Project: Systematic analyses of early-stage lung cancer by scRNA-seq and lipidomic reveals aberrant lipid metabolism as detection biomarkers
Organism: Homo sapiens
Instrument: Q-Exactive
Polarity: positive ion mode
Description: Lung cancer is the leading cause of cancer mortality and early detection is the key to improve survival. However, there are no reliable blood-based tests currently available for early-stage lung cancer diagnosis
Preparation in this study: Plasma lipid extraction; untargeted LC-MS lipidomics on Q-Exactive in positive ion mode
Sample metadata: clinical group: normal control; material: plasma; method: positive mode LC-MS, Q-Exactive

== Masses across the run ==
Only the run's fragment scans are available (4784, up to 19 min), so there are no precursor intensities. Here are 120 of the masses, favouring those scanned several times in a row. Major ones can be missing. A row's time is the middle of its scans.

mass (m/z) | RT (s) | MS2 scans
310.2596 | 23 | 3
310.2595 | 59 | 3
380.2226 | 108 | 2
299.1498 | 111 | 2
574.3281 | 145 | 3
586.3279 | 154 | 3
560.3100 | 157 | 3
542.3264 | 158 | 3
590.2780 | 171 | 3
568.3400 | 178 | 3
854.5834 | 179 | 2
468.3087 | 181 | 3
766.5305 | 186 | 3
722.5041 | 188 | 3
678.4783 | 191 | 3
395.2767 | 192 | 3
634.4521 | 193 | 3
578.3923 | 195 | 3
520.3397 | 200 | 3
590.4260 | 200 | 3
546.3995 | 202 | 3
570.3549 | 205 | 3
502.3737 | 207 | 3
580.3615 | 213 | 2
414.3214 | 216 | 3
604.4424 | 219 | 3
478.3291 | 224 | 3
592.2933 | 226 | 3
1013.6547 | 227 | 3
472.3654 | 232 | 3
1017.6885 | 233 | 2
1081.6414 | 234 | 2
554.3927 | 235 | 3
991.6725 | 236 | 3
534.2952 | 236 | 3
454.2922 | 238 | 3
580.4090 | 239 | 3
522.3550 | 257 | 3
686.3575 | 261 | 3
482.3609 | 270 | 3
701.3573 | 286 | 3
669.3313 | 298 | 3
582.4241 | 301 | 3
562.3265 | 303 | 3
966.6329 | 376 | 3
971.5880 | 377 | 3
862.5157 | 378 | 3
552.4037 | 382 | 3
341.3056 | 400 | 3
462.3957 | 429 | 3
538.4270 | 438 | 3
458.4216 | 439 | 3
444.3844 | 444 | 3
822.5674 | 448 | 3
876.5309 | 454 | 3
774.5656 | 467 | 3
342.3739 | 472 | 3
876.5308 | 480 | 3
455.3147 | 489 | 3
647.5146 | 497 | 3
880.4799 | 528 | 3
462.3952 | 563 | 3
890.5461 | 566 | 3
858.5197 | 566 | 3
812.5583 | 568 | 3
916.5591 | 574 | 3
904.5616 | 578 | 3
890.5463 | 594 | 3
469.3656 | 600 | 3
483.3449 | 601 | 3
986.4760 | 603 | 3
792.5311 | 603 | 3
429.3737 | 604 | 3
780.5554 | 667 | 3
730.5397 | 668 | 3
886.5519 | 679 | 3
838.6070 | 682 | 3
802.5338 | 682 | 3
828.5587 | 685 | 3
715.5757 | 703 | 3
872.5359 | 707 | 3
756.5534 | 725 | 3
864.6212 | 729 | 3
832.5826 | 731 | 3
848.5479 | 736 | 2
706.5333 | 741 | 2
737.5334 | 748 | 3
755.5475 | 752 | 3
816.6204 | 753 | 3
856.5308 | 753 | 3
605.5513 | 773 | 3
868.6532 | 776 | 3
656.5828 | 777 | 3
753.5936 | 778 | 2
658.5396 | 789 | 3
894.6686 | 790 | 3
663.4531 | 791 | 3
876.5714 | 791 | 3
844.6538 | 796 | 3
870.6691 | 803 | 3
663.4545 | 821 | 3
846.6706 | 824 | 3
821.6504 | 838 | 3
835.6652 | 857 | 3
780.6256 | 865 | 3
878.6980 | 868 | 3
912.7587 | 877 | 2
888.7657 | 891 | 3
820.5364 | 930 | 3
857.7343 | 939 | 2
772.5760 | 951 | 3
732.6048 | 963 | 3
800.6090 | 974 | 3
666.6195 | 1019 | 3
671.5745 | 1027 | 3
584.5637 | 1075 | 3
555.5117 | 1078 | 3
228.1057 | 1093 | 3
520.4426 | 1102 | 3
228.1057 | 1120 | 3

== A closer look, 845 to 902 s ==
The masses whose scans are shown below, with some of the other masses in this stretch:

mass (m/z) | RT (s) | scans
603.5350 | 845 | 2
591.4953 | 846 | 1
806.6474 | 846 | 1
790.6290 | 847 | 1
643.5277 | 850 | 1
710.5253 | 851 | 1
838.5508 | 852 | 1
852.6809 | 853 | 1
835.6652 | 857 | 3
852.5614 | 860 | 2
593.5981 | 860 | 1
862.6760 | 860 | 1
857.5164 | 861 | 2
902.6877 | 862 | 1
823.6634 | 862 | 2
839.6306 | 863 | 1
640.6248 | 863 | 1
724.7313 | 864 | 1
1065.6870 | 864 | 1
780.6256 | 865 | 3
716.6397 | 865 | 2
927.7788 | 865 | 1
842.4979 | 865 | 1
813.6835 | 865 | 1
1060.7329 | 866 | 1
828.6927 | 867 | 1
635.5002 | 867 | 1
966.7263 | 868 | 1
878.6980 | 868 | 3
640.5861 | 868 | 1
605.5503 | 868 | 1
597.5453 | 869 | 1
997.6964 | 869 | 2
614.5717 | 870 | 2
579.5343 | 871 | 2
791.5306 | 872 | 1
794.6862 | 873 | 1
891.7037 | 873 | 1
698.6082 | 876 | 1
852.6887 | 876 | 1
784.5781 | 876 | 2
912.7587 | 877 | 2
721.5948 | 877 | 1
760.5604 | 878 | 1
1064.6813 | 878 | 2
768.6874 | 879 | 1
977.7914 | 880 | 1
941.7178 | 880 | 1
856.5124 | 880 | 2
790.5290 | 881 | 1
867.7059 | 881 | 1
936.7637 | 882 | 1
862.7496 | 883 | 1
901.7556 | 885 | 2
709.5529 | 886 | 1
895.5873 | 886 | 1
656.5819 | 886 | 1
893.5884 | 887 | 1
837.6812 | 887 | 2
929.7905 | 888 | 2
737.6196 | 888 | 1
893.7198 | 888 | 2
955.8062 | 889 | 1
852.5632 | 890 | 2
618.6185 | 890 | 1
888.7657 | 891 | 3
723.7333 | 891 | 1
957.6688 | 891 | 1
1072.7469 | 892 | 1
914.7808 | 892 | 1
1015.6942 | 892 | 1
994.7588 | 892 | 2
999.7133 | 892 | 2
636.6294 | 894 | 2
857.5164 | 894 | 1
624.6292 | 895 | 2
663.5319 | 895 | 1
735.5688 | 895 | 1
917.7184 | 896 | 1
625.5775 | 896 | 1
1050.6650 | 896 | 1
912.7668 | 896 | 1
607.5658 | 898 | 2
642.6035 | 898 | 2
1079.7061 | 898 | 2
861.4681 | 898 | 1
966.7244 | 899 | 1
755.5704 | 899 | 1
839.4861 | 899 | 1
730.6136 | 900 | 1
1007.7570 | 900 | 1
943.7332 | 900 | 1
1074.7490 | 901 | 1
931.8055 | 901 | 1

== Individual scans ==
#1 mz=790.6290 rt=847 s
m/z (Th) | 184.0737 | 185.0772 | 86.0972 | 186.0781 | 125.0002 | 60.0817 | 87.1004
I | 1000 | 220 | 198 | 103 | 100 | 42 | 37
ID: PC 36:0, C44H88NO8P, [M+H]+; phosphatidylcholine by its class-specific fragments.
Assigned peaks: 60.0817: C3H10N+; 86.0972: C5H12N+; 125.0002: C2H6O4P+; 184.0737: C5H15NO4P+

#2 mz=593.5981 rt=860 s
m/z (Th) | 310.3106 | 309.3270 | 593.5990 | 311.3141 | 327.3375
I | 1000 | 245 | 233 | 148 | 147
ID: Likely CCCCCCCCCCCCCCCCCC(=O)NCCNC(=O)CCCCCCCCCCCCCCCCC or a close isomer (C38H76N2O2, [M+H]+). Estimated probability 0.75. Likely class: Fatty Acyls.
Assigned peaks: 309.3270: C20H41N2+; 310.3106: C20H40NO+; 327.3375: C20H43N2O+; 593.5990: precursor

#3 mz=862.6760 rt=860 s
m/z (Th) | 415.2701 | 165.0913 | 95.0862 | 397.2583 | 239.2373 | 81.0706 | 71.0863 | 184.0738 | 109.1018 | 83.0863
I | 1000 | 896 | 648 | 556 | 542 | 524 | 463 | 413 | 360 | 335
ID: Best ion formula, uncertain: C48H94N3NaO6P+. This ion alone may not settle the call. Estimated probability 0.58.
Assigned peaks: 71.0863: C5H11+; 81.0706: C6H9+; 83.0863: C6H11+; 95.0862: C7H11+; 109.1018: C8H13+; 165.0913: C10H13O2+; 239.2373: C16H31O+

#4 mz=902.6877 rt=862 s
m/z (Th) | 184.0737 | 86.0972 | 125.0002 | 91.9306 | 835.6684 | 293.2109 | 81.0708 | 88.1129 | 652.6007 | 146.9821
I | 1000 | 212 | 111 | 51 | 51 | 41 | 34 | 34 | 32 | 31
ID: Best ion formula, uncertain: C50H97NO10P+. Estimated probability 0.78. Likely class: Glycerophospholipids. A better scan would help confirm this.
Assigned peaks: 86.0972: C5H12N+; 125.0002: C2H6O4P+; 184.0737: C5H15NO4P+; 293.2109: C18H29O3+

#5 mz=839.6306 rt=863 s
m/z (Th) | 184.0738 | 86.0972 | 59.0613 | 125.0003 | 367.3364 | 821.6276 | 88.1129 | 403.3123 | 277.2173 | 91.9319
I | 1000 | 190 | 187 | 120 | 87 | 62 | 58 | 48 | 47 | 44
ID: By mass alone: 88.1129 C5H14N+, 86.0972 C5H12N+, 59.0613 C2H7N2+.

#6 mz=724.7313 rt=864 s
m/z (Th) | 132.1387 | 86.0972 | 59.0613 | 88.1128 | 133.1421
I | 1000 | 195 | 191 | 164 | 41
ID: Candidate ion formulas, none certain: C50H94NO+ 0.52. By mass alone: 132.1387 C7H18NO+, 88.1128 C5H14N+, 86.0972 C5H12N+. Commonly read as 86.0972 (leucine or isoleucine immonium), though other structures fit.

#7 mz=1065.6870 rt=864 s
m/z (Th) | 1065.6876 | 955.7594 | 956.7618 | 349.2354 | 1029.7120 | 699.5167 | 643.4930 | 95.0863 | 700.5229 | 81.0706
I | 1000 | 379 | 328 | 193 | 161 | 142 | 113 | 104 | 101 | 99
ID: Precursor loses HCl to 1029.7120. By mass alone: 95.0863 C7H11+, 81.0706 C6H9+.

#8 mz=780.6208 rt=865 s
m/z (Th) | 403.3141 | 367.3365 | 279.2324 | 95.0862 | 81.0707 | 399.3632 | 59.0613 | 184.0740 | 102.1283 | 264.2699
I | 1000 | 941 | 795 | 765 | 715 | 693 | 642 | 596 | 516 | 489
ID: By mass alone: 102.1283 C6H16N+, 95.0862 C7H11+, 81.0707 C6H9+, 59.0613 C2H7N2+.

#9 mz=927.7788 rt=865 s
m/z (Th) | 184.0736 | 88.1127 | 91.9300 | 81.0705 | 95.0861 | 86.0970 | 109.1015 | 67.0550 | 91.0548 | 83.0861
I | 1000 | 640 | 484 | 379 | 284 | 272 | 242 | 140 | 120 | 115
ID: By mass alone: 109.1015 C8H13+, 95.0861 C7H11+, 91.0548 C7H7+, 88.1127 C5H14N+, 86.0970 C5H12N+, 83.0861 C6H11+, 81.0705 C6H9+, 67.0550 C5H7+.

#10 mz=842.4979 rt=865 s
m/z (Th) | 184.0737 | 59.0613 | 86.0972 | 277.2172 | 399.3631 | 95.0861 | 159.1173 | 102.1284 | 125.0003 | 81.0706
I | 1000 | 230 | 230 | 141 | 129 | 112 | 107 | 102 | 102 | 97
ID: By mass alone: 159.1173 C12H15+, 102.1284 C6H16N+, 95.0861 C7H11+, 86.0972 C5H12N+, 81.0706 C6H9+, 59.0613 C2H7N2+.

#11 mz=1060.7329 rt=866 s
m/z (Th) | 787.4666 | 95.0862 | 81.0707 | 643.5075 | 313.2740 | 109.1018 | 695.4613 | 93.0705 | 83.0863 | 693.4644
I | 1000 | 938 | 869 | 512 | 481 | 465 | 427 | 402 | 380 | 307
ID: By mass alone: 109.1018 C8H13+, 95.0862 C7H11+, 93.0705 C7H9+, 83.0863 C6H11+, 81.0707 C6H9+.

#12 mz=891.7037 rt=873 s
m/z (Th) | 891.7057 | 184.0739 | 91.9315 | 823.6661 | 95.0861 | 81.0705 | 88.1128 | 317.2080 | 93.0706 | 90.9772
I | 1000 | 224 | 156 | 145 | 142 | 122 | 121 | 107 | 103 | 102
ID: By mass alone: 95.0861 C7H11+, 93.0706 C7H9+, 88.1128 C5H14N+, 81.0705 C6H9+.

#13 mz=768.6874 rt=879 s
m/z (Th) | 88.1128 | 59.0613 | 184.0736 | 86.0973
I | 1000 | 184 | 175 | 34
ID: By mass alone: 88.1128 C5H14N+, 59.0613 C2H7N2+.

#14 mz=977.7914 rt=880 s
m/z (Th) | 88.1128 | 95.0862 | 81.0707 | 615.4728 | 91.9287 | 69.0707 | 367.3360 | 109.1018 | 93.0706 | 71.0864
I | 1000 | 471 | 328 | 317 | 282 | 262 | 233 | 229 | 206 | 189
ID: By mass alone: 109.1018 C8H13+, 95.0862 C7H11+, 93.0706 C7H9+, 88.1128 C5H14N+, 81.0707 C6H9+, 71.0864 C5H11+, 69.0707 C5H9+.

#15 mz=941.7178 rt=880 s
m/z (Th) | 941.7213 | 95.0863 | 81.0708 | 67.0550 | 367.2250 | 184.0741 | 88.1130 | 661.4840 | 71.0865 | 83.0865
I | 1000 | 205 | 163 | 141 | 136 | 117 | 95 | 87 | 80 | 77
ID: By mass alone: 95.0863 C7H11+, 88.1130 C5H14N+, 83.0865 C6H11+, 81.0708 C6H9+, 71.0865 C5H11+, 67.0550 C5H7+.

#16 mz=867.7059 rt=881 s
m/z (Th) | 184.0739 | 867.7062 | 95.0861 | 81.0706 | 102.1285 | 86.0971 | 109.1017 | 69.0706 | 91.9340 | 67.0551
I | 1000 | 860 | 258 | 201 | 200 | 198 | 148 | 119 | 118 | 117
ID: By mass alone: 109.1017 C8H13+, 102.1285 C6H16N+, 95.0861 C7H11+, 86.0971 C5H12N+, 81.0706 C6H9+, 69.0706 C5H9+, 67.0551 C5H7+.

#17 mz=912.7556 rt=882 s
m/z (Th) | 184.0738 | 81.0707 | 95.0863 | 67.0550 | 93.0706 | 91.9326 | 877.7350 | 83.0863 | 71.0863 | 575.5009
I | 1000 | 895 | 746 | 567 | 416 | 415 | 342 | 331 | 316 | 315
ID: By mass alone: 95.0863 C7H11+, 93.0706 C7H9+, 83.0863 C6H11+, 81.0707 C6H9+, 71.0863 C5H11+, 67.0550 C5H7+.

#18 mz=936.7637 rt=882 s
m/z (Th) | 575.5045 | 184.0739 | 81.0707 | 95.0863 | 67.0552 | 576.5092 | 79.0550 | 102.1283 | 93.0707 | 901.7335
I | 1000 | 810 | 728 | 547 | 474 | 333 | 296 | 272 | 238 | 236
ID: Precursor loses H2O + NH3 to 901.7335. By mass alone: 102.1283 C6H16N+, 95.0863 C7H11+, 93.0707 C7H9+, 81.0707 C6H9+, 79.0550 C6H7+, 67.0552 C5H7+.

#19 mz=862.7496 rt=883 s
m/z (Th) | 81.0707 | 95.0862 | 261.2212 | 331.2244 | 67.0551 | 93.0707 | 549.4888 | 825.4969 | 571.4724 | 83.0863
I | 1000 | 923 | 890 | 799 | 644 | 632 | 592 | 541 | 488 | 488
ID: Composition C53H100NO7+; not identified further. Estimated probability 0.92. Likely class: Glycerolipids.
Assigned peaks: 67.0551: C5H7+; 81.0707: C6H9+; 83.0863: C6H11+; 93.0707: C7H9+; 95.0862: C7H11+; 261.2212: C18H29O+; 549.4888: C35H65O4+

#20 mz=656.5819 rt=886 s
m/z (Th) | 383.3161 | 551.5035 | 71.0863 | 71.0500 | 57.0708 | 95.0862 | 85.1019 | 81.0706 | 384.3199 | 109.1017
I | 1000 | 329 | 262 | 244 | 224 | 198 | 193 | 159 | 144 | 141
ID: C39H78NO6+; most likely C39H74O6 as [M+NH4]+. No structure assigned. Estimated probability 0.99. Likely class: Glycerolipids.
Assigned peaks: 57.0708: C4H9+; 71.0500: C4H7O+; 71.0863: C5H11+; 81.0706: C6H9+; 85.1019: C6H13+; 95.0862: C7H11+; 109.1017: C8H13+; 383.3161: C23H43O4+; 551.5035: C35H67O4+

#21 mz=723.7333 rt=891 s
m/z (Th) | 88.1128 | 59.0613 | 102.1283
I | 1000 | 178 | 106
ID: Candidate ion formulas, none certain: C46H95N2O3+ 0.81. The first would be C46H94N2O3 as [M+H]+. Assuming C46H95N2O3+: fragments: 102.1283 C6H16N+, 88.1128 C5H14N+, 59.0613 C2H7N2+.

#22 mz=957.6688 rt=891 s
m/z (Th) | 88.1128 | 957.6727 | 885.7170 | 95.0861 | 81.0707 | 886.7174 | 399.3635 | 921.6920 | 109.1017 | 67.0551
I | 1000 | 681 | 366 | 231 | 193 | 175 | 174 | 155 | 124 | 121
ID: Precursor loses HCl to 921.6920. By mass alone: 109.1017 C8H13+, 95.0861 C7H11+, 88.1128 C5H14N+, 81.0707 C6H9+, 67.0551 C5H7+.

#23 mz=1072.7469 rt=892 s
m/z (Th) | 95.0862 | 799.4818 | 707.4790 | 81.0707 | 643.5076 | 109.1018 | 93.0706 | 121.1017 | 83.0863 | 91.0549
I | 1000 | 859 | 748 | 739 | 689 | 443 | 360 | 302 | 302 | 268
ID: By mass alone: 121.1017 C9H13+, 109.1018 C8H13+, 95.0862 C7H11+, 93.0706 C7H9+, 91.0549 C7H7+, 83.0863 C6H11+, 81.0707 C6H9+. Commonly read as 91.0549 (benzyl or tropylium), though other structures fit.

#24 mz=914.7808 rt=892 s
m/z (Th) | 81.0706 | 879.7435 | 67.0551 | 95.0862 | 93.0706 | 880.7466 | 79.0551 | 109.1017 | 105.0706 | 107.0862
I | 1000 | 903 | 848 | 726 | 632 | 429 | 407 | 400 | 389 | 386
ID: Best ion formula, uncertain: C57H104NO7+. Estimated probability 0.88.
Assigned peaks: 67.0551: C5H7+; 79.0551: C6H7+; 81.0706: C6H9+; 93.0706: C7H9+; 95.0862: C7H11+; 105.0706: C8H9+; 107.0862: C8H11+; 109.1017: C8H13+; 879.7435: C57H99O6+ loss of H2O + NH3

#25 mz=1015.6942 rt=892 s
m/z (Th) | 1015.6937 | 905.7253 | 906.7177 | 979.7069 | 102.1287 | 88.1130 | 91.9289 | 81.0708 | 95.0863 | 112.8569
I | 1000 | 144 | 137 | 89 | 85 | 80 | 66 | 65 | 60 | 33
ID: By mass alone: 102.1287 C6H16N+, 95.0863 C7H11+, 88.1130 C5H14N+, 81.0708 C6H9+.

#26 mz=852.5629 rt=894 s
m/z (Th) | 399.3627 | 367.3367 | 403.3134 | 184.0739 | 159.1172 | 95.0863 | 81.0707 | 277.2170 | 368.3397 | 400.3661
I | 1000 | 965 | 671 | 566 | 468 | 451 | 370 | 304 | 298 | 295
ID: By mass alone: 95.0863 C7H11+, 81.0707 C6H9+.

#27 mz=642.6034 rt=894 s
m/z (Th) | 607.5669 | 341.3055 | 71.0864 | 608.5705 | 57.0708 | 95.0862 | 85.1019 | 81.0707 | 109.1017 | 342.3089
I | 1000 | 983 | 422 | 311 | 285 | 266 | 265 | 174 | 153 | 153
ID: [M+NH4]+ of DG 18:0_18:0, C39H76O5 (rule-based lipid annotation).
Assigned peaks: 57.0708: C4H9+; 71.0864: C5H11+; 81.0707: C6H9+; 85.1019: C6H13+; 95.0862: C7H11+; 109.1017: C8H13+; 341.3055: C21H41O3+; 607.5669: C39H75O4+ loss of H2O + NH3

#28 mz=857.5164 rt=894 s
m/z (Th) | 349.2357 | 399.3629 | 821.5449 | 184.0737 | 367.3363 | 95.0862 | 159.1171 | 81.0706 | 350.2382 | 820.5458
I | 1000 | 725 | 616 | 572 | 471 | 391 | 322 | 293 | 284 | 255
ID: Precursor loses HCl to 821.5449. By mass alone: 95.0862 C7H11+, 81.0706 C6H9+.

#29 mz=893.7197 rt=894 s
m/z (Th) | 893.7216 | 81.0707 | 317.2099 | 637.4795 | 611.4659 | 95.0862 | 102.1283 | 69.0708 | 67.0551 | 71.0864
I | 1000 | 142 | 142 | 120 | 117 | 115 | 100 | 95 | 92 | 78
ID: By mass alone: 102.1283 C6H16N+, 95.0862 C7H11+, 81.0707 C6H9+, 71.0864 C5H11+, 69.0708 C5H9+, 67.0551 C5H7+.

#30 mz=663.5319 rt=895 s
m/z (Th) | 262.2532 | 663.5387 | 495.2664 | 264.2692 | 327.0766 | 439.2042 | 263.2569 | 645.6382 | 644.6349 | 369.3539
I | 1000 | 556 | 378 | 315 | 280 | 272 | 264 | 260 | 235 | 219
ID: Appears at about the same time as scan 27, and together they fit one molecule, C39H76O5, as [M+NH4]+ there and [M+K]+ here. So this ion is probably C39H76KO5+.

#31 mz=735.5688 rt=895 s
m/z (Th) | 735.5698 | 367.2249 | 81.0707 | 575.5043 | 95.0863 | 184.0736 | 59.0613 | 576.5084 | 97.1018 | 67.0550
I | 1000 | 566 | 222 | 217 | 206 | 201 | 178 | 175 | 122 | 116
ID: By mass alone: 97.1018 C7H13+, 95.0863 C7H11+, 81.0707 C6H9+, 67.0550 C5H7+, 59.0613 C2H7N2+.

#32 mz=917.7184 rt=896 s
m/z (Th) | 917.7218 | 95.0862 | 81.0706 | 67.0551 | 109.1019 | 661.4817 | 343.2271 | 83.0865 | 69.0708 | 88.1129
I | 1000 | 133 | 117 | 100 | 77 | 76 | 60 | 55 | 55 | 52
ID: Best ion formula, uncertain: C57H98NaO7+.
Assigned peaks: 67.0551: C5H7+; 69.0708: C5H9+; 81.0706: C6H9+; 83.0865: C6H11+; 95.0862: C7H11+; 109.1019: C8H13+; 661.4817: C41H66NaO5+; 917.7218: precursor

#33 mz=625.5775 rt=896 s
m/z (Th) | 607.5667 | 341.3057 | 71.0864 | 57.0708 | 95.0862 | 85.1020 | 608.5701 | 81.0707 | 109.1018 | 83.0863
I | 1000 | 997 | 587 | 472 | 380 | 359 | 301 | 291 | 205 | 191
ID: Elutes with scan 27, and together they fit one molecule, C39H76O5, as [M+NH4]+ there and [M+H]+ here. That would make the ion C39H77O5+.
Assigned peaks: 57.0708: C4H9+; 71.0864: C5H11+; 81.0707: C6H9+; 83.0863: C6H11+; 85.1020: C6H13+; 95.0862: C7H11+; 109.1018: C8H13+; 341.3057: C21H41O3+; 607.5667: C39H75O4+ loss of H2O

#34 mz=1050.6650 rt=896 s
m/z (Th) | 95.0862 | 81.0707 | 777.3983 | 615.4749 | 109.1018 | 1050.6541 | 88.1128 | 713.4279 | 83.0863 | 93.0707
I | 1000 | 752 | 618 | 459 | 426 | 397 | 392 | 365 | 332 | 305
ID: By mass alone: 109.1018 C8H13+, 95.0862 C7H11+, 93.0707 C7H9+, 88.1128 C5H14N+, 83.0863 C6H11+, 81.0707 C6H9+.

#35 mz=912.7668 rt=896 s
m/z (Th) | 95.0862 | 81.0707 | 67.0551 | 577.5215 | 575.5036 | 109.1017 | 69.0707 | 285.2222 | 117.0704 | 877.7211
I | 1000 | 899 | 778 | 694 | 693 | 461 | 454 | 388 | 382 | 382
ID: Best ion formula, uncertain: C57H102NO7+.
Assigned peaks: 67.0551: C5H7+; 69.0707: C5H9+; 81.0707: C6H9+; 95.0862: C7H11+; 109.1017: C8H13+; 117.0704: C9H9+; 285.2222: C20H29O+; 575.5036: C37H67O4+; 577.5215: C37H69O4+

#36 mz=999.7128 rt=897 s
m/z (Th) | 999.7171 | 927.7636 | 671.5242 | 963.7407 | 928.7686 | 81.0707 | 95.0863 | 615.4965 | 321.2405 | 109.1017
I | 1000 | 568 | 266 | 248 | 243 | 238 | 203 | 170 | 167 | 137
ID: Precursor loses HCl to 963.7407. By mass alone: 109.1017 C8H13+, 95.0863 C7H11+, 81.0707 C6H9+.

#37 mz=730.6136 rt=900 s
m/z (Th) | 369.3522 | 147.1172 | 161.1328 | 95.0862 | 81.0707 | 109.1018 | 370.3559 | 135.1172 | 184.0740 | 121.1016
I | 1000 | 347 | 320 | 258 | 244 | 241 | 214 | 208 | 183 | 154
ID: A weak lead: CE 22:6;O, C49H76O3, [M+NH4]+. Estimated probability 0.54.
Assigned peaks: 81.0707: C6H9+; 95.0862: C7H11+; 109.1018: C8H13+; 121.1016: C9H13+; 135.1172: C10H15+; 147.1172: C11H15+; 161.1328: C12H17+; 369.3522: C27H45+

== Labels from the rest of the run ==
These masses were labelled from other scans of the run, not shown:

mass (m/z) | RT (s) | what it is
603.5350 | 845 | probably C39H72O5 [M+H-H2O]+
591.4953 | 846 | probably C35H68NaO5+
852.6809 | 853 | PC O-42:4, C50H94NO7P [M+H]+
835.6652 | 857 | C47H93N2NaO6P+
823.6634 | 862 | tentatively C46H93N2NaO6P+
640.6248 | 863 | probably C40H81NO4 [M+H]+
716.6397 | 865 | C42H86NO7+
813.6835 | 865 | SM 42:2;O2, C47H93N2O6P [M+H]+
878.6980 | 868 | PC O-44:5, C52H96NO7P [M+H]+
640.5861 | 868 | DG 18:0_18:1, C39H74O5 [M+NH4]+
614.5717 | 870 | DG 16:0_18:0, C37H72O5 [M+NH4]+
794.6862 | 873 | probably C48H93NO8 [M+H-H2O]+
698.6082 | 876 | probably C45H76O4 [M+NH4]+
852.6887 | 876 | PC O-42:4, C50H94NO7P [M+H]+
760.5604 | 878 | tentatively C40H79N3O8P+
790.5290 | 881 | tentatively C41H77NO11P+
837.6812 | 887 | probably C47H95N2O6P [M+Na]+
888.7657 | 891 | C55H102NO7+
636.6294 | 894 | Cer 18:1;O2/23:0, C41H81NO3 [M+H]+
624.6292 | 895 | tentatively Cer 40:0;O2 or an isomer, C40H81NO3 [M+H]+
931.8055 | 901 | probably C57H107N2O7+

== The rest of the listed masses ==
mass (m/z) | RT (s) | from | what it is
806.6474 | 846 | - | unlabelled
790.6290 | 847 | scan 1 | PC 36:0, C44H88NO8P [M+H]+
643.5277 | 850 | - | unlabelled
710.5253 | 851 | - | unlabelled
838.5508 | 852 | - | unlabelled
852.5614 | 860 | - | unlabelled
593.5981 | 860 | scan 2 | likely CCCCCCCCCCCCCCCCCC(=O)NCCNC(=O)CCCCCCCCCCCCCCCCC or an isomer, C38H76N2O2 [M+H]+, usually a lab contaminant
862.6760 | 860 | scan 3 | tentatively C48H94N3NaO6P+
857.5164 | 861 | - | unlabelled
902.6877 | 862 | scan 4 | tentatively C50H97NO10P+
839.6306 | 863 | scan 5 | unlabelled
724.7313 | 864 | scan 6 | unlabelled
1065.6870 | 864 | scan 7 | unlabelled
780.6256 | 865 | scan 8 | unlabelled
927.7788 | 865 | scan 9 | unlabelled
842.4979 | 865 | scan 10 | unlabelled
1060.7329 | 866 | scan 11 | unlabelled
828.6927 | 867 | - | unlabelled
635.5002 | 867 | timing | probably [M+K]+ of the molecule that gives 614.5717 (DG 16:0_18:0)
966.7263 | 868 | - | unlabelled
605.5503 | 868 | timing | probably [M+H-H2O]+ of the molecule that gives 640.5861 (DG 18:0_18:1)
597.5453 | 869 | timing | probably [M+H]+ of the molecule that gives 614.5717 (DG 16:0_18:0)
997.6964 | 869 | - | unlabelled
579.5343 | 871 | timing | probably [M+H-H2O]+ of the molecule that gives 614.5717 (DG 16:0_18:0)
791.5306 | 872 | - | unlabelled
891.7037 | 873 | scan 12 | unlabelled
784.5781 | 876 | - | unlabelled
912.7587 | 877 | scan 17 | unlabelled
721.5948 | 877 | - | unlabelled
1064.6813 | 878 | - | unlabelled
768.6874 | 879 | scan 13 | unlabelled
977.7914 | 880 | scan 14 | unlabelled
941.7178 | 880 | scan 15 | unlabelled
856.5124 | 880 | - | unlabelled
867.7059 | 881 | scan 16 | unlabelled
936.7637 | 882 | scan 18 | unlabelled
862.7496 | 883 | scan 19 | C53H100NO7+
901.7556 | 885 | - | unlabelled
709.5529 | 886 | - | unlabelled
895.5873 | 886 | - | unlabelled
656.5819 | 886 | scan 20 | probably C39H74O6 [M+NH4]+
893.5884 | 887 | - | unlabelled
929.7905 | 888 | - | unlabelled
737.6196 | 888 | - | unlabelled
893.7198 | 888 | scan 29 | unlabelled
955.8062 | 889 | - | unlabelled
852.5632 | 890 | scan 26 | unlabelled
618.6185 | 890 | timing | probably [M+H-H2O]+ of the molecule that gives 636.6294 (Cer 18:1;O2/23:0)
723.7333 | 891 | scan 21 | unlabelled
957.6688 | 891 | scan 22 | unlabelled
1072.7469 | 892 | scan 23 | unlabelled
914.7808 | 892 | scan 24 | tentatively C57H104NO7+
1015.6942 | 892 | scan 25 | unlabelled
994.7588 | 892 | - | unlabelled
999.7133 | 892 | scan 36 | unlabelled
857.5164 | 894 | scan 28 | unlabelled
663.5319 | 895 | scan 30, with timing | probably [M+K]+ of the molecule that gives 642.6035 (DG 18:0_18:0)
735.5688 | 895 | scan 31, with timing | probably [M+Na]+ of the molecule that gives 730.6136 (tentatively CE 22:6;O)
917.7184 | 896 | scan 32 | tentatively C57H98NaO7+
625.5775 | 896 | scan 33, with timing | probably [M+H]+ of the molecule that gives 642.6035 (DG 18:0_18:0)
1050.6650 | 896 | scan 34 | unlabelled
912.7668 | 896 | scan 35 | tentatively C57H102NO7+
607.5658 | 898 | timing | probably [M+H-H2O]+ of the molecule that gives 642.6035 (DG 18:0_18:0)
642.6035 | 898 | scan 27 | DG 18:0_18:0, C39H76O5 [M+NH4]+
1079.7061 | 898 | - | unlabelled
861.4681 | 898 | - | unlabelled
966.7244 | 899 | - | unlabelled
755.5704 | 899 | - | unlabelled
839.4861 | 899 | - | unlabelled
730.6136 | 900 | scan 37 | tentatively CE 22:6;O, C49H76O3 [M+NH4]+
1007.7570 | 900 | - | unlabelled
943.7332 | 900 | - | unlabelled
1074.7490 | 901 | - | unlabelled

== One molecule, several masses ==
- At 868 s, 2 masses probably come from one molecule, DG 18:0_18:1 (C39H74O5): 640.5861 [M+NH4]+ and 605.5503 [M+H-H2O]+.
- At 870 s, 4 masses probably come from one molecule, DG 16:0_18:0 (C37H72O5): 614.5717 [M+NH4]+, 597.5453 [M+H]+, 635.5002 [M+K]+ and 579.5343 [M+H-H2O]+.
- At 894 s, 2 masses probably come from one molecule, Cer 18:1;O2/23:0 (C41H81NO3): 636.6294 [M+H]+ and 618.6185 [M+H-H2O]+.
- At 898 s, 4 masses probably come from one molecule, DG 18:0_18:0 (C39H76O5): 642.6035 [M+NH4]+, 625.5775 [M+H]+, 663.5319 [M+K]+ and 607.5658 [M+H-H2O]+.
- At 900 s, 2 masses probably come from one molecule, tentatively CE 22:6;O (C49H76O3): 730.6136 [M+NH4]+ and 735.5688 [M+Na]+.